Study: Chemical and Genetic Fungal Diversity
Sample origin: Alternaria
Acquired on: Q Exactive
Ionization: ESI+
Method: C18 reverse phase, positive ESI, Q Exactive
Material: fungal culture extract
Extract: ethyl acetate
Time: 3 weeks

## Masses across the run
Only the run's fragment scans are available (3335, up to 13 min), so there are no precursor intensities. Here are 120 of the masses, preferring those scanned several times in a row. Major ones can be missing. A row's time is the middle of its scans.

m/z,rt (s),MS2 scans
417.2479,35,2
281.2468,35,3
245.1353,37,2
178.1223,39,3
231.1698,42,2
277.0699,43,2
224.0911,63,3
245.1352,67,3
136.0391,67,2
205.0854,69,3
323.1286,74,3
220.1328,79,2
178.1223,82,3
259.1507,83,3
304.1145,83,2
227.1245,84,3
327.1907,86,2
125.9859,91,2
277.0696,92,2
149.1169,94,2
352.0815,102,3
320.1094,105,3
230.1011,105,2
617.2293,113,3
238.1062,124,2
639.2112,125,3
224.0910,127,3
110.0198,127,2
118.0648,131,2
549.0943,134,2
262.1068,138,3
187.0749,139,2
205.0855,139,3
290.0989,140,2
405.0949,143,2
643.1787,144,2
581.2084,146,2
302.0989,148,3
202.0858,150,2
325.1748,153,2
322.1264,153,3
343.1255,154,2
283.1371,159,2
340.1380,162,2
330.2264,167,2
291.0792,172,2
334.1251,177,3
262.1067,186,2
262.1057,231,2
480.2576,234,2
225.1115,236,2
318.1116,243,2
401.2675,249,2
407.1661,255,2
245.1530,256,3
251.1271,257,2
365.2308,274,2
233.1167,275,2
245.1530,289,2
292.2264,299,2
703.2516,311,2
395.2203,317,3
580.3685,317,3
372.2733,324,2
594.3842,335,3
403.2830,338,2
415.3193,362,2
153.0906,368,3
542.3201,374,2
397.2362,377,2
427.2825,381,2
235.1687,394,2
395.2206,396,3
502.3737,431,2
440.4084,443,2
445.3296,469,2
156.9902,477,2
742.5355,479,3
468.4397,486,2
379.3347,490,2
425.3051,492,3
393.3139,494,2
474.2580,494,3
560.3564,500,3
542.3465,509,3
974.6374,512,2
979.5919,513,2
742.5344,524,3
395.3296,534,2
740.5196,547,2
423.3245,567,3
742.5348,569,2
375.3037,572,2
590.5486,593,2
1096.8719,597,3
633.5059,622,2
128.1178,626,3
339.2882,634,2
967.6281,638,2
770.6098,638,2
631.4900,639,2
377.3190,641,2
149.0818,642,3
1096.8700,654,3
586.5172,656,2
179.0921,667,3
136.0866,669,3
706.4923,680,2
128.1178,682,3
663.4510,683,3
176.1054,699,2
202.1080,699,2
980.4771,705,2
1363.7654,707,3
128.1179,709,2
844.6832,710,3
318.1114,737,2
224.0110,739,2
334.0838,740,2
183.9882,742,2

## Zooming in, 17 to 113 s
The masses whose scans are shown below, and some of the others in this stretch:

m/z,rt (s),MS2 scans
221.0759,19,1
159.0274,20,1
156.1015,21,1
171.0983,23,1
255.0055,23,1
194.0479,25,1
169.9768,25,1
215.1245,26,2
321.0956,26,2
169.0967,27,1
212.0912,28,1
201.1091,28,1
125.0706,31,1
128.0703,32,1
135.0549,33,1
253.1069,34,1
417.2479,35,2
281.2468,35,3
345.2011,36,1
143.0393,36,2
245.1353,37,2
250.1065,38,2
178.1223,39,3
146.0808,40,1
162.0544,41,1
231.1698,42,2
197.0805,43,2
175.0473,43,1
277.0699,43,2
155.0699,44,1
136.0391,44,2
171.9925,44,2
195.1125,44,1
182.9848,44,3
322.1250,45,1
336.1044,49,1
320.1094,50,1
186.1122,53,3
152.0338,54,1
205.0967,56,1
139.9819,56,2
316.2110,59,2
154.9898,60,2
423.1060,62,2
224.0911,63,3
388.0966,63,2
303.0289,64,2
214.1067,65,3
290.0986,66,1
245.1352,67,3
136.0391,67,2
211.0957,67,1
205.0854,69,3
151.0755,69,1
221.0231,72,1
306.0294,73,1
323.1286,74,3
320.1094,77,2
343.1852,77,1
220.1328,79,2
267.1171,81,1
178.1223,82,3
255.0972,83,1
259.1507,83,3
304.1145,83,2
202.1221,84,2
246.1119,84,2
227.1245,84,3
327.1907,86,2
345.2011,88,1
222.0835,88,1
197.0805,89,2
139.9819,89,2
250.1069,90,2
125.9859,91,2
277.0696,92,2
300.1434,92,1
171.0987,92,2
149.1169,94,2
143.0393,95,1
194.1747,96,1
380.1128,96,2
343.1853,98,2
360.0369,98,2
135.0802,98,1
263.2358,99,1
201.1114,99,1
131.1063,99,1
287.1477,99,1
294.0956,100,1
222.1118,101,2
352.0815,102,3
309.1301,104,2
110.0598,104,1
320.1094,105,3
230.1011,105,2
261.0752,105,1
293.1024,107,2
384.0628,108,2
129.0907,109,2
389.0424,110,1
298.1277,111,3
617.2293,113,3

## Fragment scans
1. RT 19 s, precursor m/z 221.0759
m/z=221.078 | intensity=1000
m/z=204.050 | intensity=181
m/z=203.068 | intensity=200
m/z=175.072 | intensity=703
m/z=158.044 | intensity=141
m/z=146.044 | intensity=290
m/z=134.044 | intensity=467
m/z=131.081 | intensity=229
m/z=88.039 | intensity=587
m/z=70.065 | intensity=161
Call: Losses from the precursor: NH3 to 204.050, CH2O2 to 175.072, C2H5NO2 to 146.044. Small ions: 158.044 C6H8NO4+, 146.044 C5H8NO4+, 131.081 C5H11N2O2+, 88.039 C3H6NO2+, 70.065 C4H8N+.

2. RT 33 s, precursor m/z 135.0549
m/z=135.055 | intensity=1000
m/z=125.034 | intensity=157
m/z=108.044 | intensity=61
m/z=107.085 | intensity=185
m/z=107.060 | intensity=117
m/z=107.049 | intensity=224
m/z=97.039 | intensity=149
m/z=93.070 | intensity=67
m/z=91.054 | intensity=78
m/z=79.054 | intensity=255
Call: Ion C7H7N2O+, likely [M+H]+ of C7H6N2O; structure open.

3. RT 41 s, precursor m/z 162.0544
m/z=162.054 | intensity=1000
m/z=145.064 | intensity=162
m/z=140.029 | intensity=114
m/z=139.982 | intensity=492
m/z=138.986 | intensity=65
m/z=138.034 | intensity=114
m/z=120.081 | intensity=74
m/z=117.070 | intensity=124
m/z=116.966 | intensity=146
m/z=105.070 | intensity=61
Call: Tentative composition C9H8NO2+. A better scan would help confirm this. Some main peaks are unassigned, so the spectrum may be mixed.

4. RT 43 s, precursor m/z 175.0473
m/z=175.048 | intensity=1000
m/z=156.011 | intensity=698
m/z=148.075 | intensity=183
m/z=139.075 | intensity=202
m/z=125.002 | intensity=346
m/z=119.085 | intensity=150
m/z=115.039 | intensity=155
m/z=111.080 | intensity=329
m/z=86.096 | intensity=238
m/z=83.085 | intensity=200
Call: The ion is C7H8N2NaO2+. Another ion of the same compound would help confirm this.

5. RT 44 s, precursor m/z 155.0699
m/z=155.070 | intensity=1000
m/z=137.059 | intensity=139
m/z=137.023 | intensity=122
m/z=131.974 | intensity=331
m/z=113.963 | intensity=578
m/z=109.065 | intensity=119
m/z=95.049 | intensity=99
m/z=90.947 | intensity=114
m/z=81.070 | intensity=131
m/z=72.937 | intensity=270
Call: Ion C8H11O3+, likely [M+H]+ of C8H10O3; structure open. Some main peaks are unassigned, so the spectrum may be mixed.

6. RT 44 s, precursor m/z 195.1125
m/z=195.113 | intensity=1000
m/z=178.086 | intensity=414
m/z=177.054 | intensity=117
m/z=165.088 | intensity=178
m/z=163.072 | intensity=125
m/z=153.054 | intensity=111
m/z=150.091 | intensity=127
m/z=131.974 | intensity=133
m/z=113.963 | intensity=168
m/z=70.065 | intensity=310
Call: Tentative composition C10H15N2O2+. Estimated probability 0.78.
Annotated peaks: 70.065: C4H8N+ | 150.091: C9H12NO+ | 178.086: C10H12NO2+ | 195.113: C10H15N2O2+ (precursor)
Possible structures for C10H14N2O2 [M+H]+ (probability): O=C1C2CCCN2C(=O)C2CCCN12, p=0.22 | C=CCC1NC(=O)C2CCCN2C1=O, p=0.05 | something else, p=0.73

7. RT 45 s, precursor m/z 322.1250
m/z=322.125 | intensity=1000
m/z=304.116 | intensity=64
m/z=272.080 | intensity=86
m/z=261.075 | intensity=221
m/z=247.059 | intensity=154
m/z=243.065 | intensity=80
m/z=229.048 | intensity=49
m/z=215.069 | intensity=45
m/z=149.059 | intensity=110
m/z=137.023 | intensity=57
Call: The ion is C14H21NNaO6+. Another ion of the same compound would help confirm this.

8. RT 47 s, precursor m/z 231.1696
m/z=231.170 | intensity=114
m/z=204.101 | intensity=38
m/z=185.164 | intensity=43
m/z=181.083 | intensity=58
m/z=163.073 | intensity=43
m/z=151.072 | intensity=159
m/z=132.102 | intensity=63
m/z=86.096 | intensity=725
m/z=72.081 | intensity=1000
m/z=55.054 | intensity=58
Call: Ion C11H23N2O3+, likely [M+H]+ of C11H22N2O3; structure open. Estimated probability 1.00.
Annotated peaks: 55.054: C4H7+ | 72.081: C4H10N+ | 86.096: C5H12N+ | 132.102: C6H14NO2+ | 185.164: C10H21N2O+ | 231.170: C11H23N2O3+ (precursor)
Possible structures for C11H22N2O3 [M+H]+ (probability): Valylleucine, CC(C)CC(NC(=O)C(N)C(C)C)C(=O)O, p=0.14 | ValylIsoleucine, CCC(C)C(NC(=O)C(N)C(C)C)C(=O)O, p=0.06 | something else, p=0.80

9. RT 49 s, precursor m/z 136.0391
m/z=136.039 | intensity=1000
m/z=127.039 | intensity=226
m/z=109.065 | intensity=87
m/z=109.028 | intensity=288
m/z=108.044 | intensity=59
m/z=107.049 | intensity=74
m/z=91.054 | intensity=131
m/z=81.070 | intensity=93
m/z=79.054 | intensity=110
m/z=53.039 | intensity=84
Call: The ion is C7H6NO2+.

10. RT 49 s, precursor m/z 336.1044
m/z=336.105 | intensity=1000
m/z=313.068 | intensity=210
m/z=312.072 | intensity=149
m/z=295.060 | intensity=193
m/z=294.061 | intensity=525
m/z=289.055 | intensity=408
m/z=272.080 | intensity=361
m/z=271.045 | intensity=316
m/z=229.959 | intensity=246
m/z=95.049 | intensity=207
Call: Small ions: 95.049 C6H7O+.

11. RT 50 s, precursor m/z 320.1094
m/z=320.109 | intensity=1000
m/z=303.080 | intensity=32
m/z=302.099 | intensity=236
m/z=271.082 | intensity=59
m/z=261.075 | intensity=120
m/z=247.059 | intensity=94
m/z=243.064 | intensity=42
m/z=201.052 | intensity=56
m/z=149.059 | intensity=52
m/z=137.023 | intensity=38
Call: Ion C14H19NNaO6+, likely [M+Na]+ of C14H19NO6; structure open. Estimated probability 0.80.
Annotated peaks: 137.023: C7H5O3+ | 149.059: C9H9O2+ | 201.052: C10H10NaO3+ | 243.064: C14H11O4+ | 247.059: C13H11O5+ | 261.075: C14H13O5+ | 302.099: C14H17NNaO5+ | 320.109: C14H19NNaO6+ (precursor)

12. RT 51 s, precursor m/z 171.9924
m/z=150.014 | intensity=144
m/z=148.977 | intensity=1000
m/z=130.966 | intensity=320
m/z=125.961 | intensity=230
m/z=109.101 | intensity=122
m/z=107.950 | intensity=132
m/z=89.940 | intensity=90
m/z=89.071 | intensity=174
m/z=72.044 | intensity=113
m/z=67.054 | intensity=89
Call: Reads as inorganic or metal-containing ion. Estimated probability 0.80.

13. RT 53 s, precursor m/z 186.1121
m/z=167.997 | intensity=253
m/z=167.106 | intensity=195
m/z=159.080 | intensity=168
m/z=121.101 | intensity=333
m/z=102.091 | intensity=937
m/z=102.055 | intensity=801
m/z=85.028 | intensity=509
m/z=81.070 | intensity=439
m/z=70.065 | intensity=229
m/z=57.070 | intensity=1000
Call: Ion C9H16NO3+, likely [M+H]+ of C9H15NO3; structure open. Estimated probability 0.81.
Annotated peaks: 57.070: C4H9+ | 70.065: C4H8N+ | 81.070: C6H9+ | 85.028: C4H5O2+ | 102.055: C4H8NO2+ | 102.091: C5H12NO+
Possible structures for C9H15NO3 [M+H]+ (probability): CC(=O)CC(=O)NC(=O)CC(C)C (in silico), p=0.07 | 2-methyl-N-(3-oxobutanoyl)butanamide, CCC(C)C(=O)NC(=O)CC(C)=O, p=0.06 | N-(3-oxobutanoyl)pentanamide, CCCCC(=O)NC(=O)CC(C)=O, p=0.04 | something else, p=0.83

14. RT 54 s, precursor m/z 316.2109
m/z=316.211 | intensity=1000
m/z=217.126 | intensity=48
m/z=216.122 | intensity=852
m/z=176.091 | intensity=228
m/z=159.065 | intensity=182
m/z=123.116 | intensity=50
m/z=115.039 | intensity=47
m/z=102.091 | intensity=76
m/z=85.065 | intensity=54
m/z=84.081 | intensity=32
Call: [M+H]+ of C16H29NO5; best candidate, uncertain: COC(=O)CCC(=O)OCCN1C(C)(C)CC(O)CC1(C)C. Estimated probability 0.66.
Annotated peaks: 85.065: C5H9O+ | 102.091: C5H12NO+ | 115.039: C5H7O3+ | 123.116: C9H15+ | 159.065: C7H11O4+ | 176.091: C7H14NO4+ | 216.122: C10H18NO4+ | 316.211: C16H30NO5+ (precursor)
Possible structures for C16H29NO5 [M+H]+ (probability): COC(=O)CCC(=O)OCCN1C(C)(C)CC(O)CC1(C)C, p=0.66 | C=C(CC(=O)OC)OOCCN1C(C)(C)CC(O)CC1(C)C, p=0.06 | COC(=O)CCC(=O)OCCN1C(C)(C)CCC(O)C1(C)C, p=0.03 | something else, p=0.25

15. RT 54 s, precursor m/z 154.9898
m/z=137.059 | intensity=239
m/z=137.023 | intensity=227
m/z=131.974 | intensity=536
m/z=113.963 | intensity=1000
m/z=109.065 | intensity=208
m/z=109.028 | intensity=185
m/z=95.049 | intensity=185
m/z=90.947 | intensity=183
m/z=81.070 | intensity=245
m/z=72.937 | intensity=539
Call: Reads as iron adduct ion (FeC4H7N2O+). Estimated probability 0.93.

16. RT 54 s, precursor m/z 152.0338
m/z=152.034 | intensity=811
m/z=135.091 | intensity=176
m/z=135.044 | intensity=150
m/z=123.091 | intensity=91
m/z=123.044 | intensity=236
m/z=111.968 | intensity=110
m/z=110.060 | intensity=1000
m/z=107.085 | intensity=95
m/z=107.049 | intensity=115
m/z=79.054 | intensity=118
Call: Unassigned.

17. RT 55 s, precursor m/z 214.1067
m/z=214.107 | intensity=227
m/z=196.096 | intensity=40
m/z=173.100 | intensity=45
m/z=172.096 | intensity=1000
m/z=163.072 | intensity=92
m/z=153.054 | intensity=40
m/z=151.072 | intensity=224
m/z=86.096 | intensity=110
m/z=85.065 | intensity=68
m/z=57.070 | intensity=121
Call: Ion C10H16NO4+, likely [M+H]+ of C10H15NO4; structure open. Estimated probability 0.76.
Annotated peaks: 57.070: C4H9+ | 85.065: C5H9O+ | 86.096: C5H12N+ | 153.054: C8H9O3+ | 172.096: C8H14NO3+ | 196.096: C10H14NO3+ | 214.107: C10H16NO4+ (precursor)

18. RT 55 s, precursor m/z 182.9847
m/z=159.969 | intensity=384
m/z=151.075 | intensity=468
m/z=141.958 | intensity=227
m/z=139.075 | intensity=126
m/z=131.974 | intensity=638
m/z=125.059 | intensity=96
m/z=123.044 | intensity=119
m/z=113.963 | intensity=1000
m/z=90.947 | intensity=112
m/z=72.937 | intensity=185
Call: Reads as iron adduct ion (FeC5H7N2O2+). A better scan would help confirm this. Estimated probability 0.92.

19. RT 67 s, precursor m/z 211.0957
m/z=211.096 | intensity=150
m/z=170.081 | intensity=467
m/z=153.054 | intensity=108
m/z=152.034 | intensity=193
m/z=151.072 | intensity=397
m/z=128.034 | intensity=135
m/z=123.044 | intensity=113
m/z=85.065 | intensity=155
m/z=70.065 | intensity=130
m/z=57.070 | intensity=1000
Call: Small ions: 170.081 C8H12NO3+, 153.054 C8H9O3+, 123.044 C7H7O2+, 85.065 C5H9O+, 70.065 C4H8N+, 57.070 C4H9+.

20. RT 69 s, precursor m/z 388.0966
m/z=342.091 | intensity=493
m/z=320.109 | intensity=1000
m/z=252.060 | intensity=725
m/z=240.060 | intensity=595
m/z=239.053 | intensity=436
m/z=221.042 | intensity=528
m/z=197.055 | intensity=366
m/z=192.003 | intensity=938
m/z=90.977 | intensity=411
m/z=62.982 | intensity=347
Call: Losses from the precursor: CH2O2 to 342.091. Candidate ion formulas, none certain: C10H24NNaO11P+ 0.20.

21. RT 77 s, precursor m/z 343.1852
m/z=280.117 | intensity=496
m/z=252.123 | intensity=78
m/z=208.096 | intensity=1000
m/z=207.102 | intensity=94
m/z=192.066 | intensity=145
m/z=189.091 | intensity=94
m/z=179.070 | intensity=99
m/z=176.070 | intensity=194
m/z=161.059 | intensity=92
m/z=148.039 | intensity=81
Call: Ion C16H27N2O6+, likely [M+NH4]+ of C16H23NO6; structure open. Estimated probability 0.93.
Annotated peaks: 148.039: C8H6NO2+ | 161.059: C10H9O2+ | 176.070: C10H10NO2+ | 179.070: C10H11O3+ | 207.102: C12H15O3+ | 208.096: C11H14NO3+ | 252.123: C13H18NO4+ | 280.117: C14H18NO5+

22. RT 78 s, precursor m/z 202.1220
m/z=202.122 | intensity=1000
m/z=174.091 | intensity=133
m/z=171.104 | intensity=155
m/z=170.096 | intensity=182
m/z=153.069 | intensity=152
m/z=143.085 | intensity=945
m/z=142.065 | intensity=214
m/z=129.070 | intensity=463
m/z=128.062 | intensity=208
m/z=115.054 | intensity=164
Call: Tentative composition C13H16NO+. Estimated probability 0.78.
Annotated peaks: 115.054: C9H7+ | 128.062: C10H8+• | 129.070: C10H9+ | 142.065: C10H8N+ | 143.085: C11H11+ | 153.069: C12H9+ | 170.096: C12H12N+ | 171.104: C12H13N+• | 174.091: C11H12NO+ | 202.122: C13H16NO+ (precursor)

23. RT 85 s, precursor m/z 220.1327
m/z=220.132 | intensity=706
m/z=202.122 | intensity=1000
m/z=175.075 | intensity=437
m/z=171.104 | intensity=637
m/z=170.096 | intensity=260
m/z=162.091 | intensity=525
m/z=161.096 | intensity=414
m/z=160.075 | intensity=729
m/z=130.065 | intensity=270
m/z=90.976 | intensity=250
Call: Ion C13H18NO2+, likely [M+H]+ of C13H17NO2; structure open. Estimated probability 0.74.
Annotated peaks: 130.065: C9H8N+ | 160.075: C10H10NO+ | 161.096: C11H13O+ | 162.091: C10H12NO+ | 170.096: C12H12N+ | 171.104: C12H13N+• | 175.075: C11H11O2+ | 202.122: C13H16NO+ | 220.132: C13H18NO2+ (precursor)

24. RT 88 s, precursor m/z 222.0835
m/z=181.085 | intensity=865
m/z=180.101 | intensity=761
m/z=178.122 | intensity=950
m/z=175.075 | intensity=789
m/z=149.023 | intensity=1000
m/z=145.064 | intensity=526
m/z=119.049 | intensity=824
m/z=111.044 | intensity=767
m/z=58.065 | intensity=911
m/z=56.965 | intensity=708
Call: Tentative composition C12H13O4+. What was isolated is the M+1 isotope of that ion. Estimated probability 0.76.

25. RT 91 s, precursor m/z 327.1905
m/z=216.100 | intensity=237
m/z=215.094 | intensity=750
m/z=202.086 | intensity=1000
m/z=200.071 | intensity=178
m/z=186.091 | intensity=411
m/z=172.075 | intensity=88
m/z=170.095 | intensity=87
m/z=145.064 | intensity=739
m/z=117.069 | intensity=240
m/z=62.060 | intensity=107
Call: Reads as calcium adduct ion (CaC10H31N4O5+). Estimated probability 0.51.

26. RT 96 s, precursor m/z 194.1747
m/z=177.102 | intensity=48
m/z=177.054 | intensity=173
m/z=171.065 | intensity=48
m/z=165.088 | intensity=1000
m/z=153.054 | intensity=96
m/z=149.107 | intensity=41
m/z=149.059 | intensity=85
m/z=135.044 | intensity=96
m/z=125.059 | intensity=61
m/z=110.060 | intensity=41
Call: Unassigned.

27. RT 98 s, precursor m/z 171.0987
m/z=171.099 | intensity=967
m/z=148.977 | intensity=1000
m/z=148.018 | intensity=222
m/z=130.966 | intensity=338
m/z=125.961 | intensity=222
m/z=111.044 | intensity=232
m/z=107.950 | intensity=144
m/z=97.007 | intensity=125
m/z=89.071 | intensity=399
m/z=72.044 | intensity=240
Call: Small ions: 111.044 C6H7O2+.

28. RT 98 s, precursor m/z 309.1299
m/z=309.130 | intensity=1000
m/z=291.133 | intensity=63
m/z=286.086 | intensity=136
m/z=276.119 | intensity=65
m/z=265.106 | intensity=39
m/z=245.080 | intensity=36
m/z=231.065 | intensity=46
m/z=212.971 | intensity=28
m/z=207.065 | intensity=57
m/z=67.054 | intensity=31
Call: Tentative composition C14H22NaO6+. Another ion of the same compound would help confirm this.

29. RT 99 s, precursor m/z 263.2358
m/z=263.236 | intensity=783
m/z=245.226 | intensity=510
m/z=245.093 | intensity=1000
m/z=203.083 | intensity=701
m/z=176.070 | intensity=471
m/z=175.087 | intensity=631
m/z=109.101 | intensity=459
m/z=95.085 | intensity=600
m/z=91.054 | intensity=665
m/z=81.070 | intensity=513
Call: Losses from the precursor: H2O to 245.226. Small ions: 109.101 C8H13+, 95.085 C7H11+, 91.054 C7H7+, 81.070 C6H9+.

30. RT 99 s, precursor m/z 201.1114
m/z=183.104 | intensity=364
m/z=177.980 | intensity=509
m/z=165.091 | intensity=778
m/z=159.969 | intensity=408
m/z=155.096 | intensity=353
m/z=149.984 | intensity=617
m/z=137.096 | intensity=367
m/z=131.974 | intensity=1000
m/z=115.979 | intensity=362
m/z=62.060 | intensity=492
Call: Ion C10H17O4+, likely [M+H]+ of C10H16O4; structure open.

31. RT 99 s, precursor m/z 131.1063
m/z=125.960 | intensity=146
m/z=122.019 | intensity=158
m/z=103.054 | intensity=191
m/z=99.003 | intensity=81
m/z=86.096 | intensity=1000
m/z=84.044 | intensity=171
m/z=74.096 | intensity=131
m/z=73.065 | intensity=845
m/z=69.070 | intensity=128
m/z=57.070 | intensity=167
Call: Small ions: 86.096 C5H12N+, 74.096 C4H12N+, 73.065 C4H9O+, 69.070 C5H9+, 57.070 C4H9+.

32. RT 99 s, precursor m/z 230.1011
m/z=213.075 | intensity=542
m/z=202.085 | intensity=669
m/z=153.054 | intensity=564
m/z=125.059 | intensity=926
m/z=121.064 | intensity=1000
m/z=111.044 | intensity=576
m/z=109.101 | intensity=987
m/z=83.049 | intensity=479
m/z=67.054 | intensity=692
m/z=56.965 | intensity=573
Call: Tentative composition C10H16NO5+. A better scan would help confirm this. Estimated probability 0.88.
Annotated peaks: 67.054: C5H7+ | 83.049: C5H7O+ | 109.101: C8H13+ | 111.044: C6H7O2+ | 121.064: C8H9O+ | 125.059: C7H9O2+ | 153.054: C8H9O3+ | 213.075: C10H13O5+

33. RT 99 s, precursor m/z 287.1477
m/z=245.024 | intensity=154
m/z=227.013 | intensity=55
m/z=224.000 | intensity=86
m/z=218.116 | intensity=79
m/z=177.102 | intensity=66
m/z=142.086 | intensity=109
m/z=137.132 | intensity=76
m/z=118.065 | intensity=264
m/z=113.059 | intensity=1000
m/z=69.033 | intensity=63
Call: [M+H]+ of C14H22O6; best candidate, uncertain: C=C(C)C(=O)OCCOCCOCCOC(=O)C(=C)C. Estimated probability 0.59.
Annotated peaks: 69.033: C4H5O+ | 113.059: C6H9O2+ | 137.132: C10H17+
Possible structures for C14H22O6 [M+H]+ (probability): C=C(C)C(=O)OCCOCCOCCOC(=O)C(=C)C, p=0.59 | something else, p=0.41

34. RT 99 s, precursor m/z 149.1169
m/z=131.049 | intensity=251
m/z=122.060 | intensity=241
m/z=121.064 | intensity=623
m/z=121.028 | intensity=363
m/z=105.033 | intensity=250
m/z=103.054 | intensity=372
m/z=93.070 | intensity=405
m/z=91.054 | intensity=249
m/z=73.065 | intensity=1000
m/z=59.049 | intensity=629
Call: Ion C7H17O3+, likely [M+H]+ of C7H16O3; structure open.

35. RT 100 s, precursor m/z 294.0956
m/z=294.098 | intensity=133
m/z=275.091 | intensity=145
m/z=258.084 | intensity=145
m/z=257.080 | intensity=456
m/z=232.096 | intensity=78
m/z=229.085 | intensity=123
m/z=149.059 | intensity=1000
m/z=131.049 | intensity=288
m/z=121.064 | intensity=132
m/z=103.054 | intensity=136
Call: Small ions: 121.064 C8H9O+, 103.054 C8H7+.

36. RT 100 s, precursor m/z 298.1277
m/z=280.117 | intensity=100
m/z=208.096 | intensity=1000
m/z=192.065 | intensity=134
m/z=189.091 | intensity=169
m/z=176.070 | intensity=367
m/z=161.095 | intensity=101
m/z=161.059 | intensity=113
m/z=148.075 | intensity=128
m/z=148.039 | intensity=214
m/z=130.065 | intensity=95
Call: [M+H]+ of C14H19NO6; best candidate, uncertain: Triticone E, CCC=C1C=CC(=O)C(O)C12C(=O)N(OC)C(C)(O)C2O. Estimated probability 0.51.
Annotated peaks: 130.065: C9H8N+ | 148.039: C8H6NO2+ | 148.075: C9H10NO+ | 161.059: C10H9O2+ | 161.095: C11H13O+ | 176.070: C10H10NO2+ | 189.091: C12H13O2+ | 192.065: C10H10NO3+ | 208.096: C11H14NO3+ | 280.117: C14H18NO5+
Possible structures for C14H19NO6 [M+H]+ (probability): Triticone E, CCC=C1C=CC(=O)C(O)C12C(=O)N(OC)C(C)(O)C2O, p=0.51 | something else, p=0.49

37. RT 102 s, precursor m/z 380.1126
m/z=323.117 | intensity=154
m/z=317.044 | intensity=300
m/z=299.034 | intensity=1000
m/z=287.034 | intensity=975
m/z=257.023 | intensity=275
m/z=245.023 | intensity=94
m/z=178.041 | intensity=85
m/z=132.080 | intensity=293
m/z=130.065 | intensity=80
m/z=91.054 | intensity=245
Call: Small ions: 132.080 C9H10N+, 130.065 C9H8N+, 91.054 C7H7+. Candidate ion formulas, none certain: C19H20ClN3NaO2+ 0.19.

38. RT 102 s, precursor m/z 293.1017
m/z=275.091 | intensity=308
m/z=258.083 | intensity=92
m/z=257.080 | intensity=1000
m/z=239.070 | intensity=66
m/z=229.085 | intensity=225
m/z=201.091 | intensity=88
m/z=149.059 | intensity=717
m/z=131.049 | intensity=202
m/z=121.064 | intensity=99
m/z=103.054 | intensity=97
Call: Tentatively Altenuene, COc1cc(O)c2c(c1)C1=CC(O)C(O)CC1(C)OC2=O or a related isomer (C15H16O6, [M+H]+). Estimated probability 0.62.
Annotated peaks: 103.054: C8H7+ | 121.064: C8H9O+ | 131.049: C9H7O+ | 149.059: C9H9O2+ | 201.091: C13H13O2+ | 229.085: C14H13O3+ | 239.070: C15H11O3+ | 257.080: C15H13O4+ | 275.091: C15H15O5+
Possible structures for C15H16O6 [M+H]+ (probability): Altenuene, COc1cc(O)c2c(c1)C1=CC(O)C(O)CC1(C)OC2=O, p=0.49 | COC1=CC(=O)OC(CC(O)c2ccc3c(c2)OCO3)C1, p=0.05 | something else, p=0.46

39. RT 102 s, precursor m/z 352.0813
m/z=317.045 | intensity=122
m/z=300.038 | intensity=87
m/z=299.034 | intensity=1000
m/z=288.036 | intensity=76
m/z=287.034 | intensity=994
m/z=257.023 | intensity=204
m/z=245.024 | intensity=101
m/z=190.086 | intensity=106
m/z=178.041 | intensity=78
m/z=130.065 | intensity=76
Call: [M+NH4]+ of C13H16Cl2N2O4; best candidate, uncertain: CC(=O)Nc1ccc(C(O)C(CO)NC(=O)C(Cl)Cl)cc1. Estimated probability 0.67. Likely class: Benzene and substituted derivatives.
Annotated peaks: 130.065: C9H8N+ | 178.041: C10H9ClN+ | 190.086: C11H12NO2+ | 245.024: C10H11Cl2N2O+ | 257.023: C11H11Cl2N2O+ | 287.034: C12H13Cl2N2O2+ | 299.034: C13H13Cl2N2O2+ | 317.045: C13H15Cl2N2O3+
Possible structures for C13H16Cl2N2O4 [M+NH4]+ (probability): CC(=O)Nc1ccc(C(O)C(CO)NC(=O)C(Cl)Cl)cc1, p=0.67 | CC(=O)Nc1cccc(C(O)C(CO)NC(=O)C(Cl)Cl)c1 (in silico), p=0.03 | something else, p=0.30

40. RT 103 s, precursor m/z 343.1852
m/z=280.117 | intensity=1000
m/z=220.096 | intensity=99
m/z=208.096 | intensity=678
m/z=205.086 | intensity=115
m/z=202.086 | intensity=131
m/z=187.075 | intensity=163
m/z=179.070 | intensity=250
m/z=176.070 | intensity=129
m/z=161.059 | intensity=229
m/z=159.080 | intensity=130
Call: Ion C16H27N2O6+, likely [M+NH4]+ of C16H23NO6; structure open. Estimated probability 0.76.
Annotated peaks: 159.080: C11H11O+ | 161.059: C10H9O2+ | 176.070: C10H10NO2+ | 179.070: C10H11O3+ | 187.075: C12H11O2+ | 208.096: C11H14NO3+ | 280.117: C14H18NO5+

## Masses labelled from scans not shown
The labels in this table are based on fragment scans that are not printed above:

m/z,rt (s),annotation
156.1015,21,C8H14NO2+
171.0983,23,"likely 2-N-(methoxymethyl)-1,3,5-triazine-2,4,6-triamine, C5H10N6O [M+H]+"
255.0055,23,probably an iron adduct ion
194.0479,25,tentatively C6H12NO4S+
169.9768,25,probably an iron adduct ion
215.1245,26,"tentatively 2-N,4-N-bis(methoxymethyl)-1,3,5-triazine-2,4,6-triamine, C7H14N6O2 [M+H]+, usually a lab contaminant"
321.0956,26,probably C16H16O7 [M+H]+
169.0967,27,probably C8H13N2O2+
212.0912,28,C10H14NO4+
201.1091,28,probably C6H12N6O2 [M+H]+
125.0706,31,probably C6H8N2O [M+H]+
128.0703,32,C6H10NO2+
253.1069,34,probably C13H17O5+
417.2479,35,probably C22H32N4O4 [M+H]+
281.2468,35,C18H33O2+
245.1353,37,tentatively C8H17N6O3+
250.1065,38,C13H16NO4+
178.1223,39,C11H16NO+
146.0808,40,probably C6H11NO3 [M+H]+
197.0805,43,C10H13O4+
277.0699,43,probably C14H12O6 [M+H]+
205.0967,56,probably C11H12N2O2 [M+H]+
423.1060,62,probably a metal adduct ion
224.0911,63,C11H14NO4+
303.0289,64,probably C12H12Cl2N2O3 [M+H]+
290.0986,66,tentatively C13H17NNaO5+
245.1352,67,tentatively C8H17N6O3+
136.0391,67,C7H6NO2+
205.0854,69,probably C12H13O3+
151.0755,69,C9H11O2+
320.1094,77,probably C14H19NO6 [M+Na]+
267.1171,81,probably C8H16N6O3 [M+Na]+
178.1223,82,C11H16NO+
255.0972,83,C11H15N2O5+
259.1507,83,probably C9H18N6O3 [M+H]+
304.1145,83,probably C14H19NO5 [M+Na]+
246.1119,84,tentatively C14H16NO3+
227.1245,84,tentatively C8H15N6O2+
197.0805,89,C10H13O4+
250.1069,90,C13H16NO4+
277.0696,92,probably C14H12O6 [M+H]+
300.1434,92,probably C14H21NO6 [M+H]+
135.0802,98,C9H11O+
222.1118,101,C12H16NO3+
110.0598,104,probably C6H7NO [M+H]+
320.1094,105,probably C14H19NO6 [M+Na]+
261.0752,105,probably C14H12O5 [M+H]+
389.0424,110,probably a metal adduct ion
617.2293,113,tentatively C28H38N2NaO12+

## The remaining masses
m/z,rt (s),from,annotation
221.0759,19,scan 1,not assigned
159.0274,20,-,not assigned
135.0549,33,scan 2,probably C7H6N2O [M+H]+
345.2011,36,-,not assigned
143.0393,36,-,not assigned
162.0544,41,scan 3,tentatively C9H8NO2+ (the spectrum may be mixed)
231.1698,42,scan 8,probably C11H22N2O3 [M+H]+
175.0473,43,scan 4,probably C7H8N2NaO2+
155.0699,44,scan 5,probably C8H10O3 [M+H]+ (the spectrum may be mixed)
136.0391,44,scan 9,probably C7H6NO2+
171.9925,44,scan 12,probably an inorganic or metal-containing ion
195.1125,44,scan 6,tentatively C10H15N2O2+
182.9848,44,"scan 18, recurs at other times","probably an iron adduct ion (perhaps background, or a peak's tail)"
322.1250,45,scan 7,probably C14H21NNaO6+
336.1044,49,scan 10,not assigned
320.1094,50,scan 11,probably C14H19NO6 [M+Na]+
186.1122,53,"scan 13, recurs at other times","probably C9H15NO3 [M+H]+ (perhaps background, or a peak's tail)"
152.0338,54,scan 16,not assigned
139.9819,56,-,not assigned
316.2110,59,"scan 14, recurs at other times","tentatively COC(=O)CCC(=O)OCCN1C(C)(C)CC(O)CC1(C)C, C16H29NO5 [M+H]+, usually a lab contaminant (perhaps background, or a peak's tail)"
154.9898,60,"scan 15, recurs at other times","probably an iron adduct ion (perhaps background, or a peak's tail)"
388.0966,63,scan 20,not assigned
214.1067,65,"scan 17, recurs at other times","probably C10H15NO4 [M+H]+ (perhaps background, or a peak's tail)"
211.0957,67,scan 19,not assigned
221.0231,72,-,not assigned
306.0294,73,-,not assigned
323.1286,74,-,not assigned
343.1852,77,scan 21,probably C16H23NO6 [M+NH4]+
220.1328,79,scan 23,probably C13H17NO2 [M+H]+
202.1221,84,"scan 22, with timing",probably [M+H-H2O]+ of the molecule that gives 220.1328 (C13H17NO2)
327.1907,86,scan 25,probably a calcium adduct ion
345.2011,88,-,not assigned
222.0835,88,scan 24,perhaps an isotope peak of C12H13O4+
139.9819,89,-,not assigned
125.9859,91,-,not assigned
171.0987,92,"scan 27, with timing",probably [M+Na]+ of the molecule that gives 149.1169 (C7H16O3)
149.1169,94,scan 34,probably C7H16O3 [M+H]+
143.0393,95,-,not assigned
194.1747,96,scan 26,not assigned
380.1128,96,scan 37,not assigned
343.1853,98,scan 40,probably C16H23NO6 [M+NH4]+
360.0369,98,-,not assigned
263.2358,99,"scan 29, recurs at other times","not assigned (perhaps background, or a peak's tail)"
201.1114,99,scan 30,probably C10H16O4 [M+H]+
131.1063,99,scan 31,not assigned
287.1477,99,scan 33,"tentatively C=C(C)C(=O)OCCOCCOCCOC(=O)C(=C)C, C14H22O6 [M+H]+, usually a lab contaminant"
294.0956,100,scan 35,not assigned
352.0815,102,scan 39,"tentatively CC(=O)Nc1ccc(C(O)C(CO)NC(=O)C(Cl)Cl)cc1, C13H16Cl2N2O4 [M+NH4]+"
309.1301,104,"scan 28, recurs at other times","tentatively C14H22NaO6+ (perhaps background, or a peak's tail)"
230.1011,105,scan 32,tentatively C10H16NO5+
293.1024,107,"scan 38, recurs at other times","tentatively Altenuene or an isomer, C15H16O6 [M+H]+ (perhaps background, or a peak's tail)"
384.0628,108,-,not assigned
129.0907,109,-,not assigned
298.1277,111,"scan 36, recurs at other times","tentatively Triticone E, C14H19NO6 [M+H]+ (perhaps background, or a peak's tail)"

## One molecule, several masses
- At 79 s, 2 masses probably come from one molecule, C13H17NO2: 220.1328 [M+H]+ and 202.1221 [M+H-H2O]+.
- At 94 s, 2 masses probably come from one molecule, C7H16O3: 149.1169 [M+H]+ and 171.0987 [M+Na]+.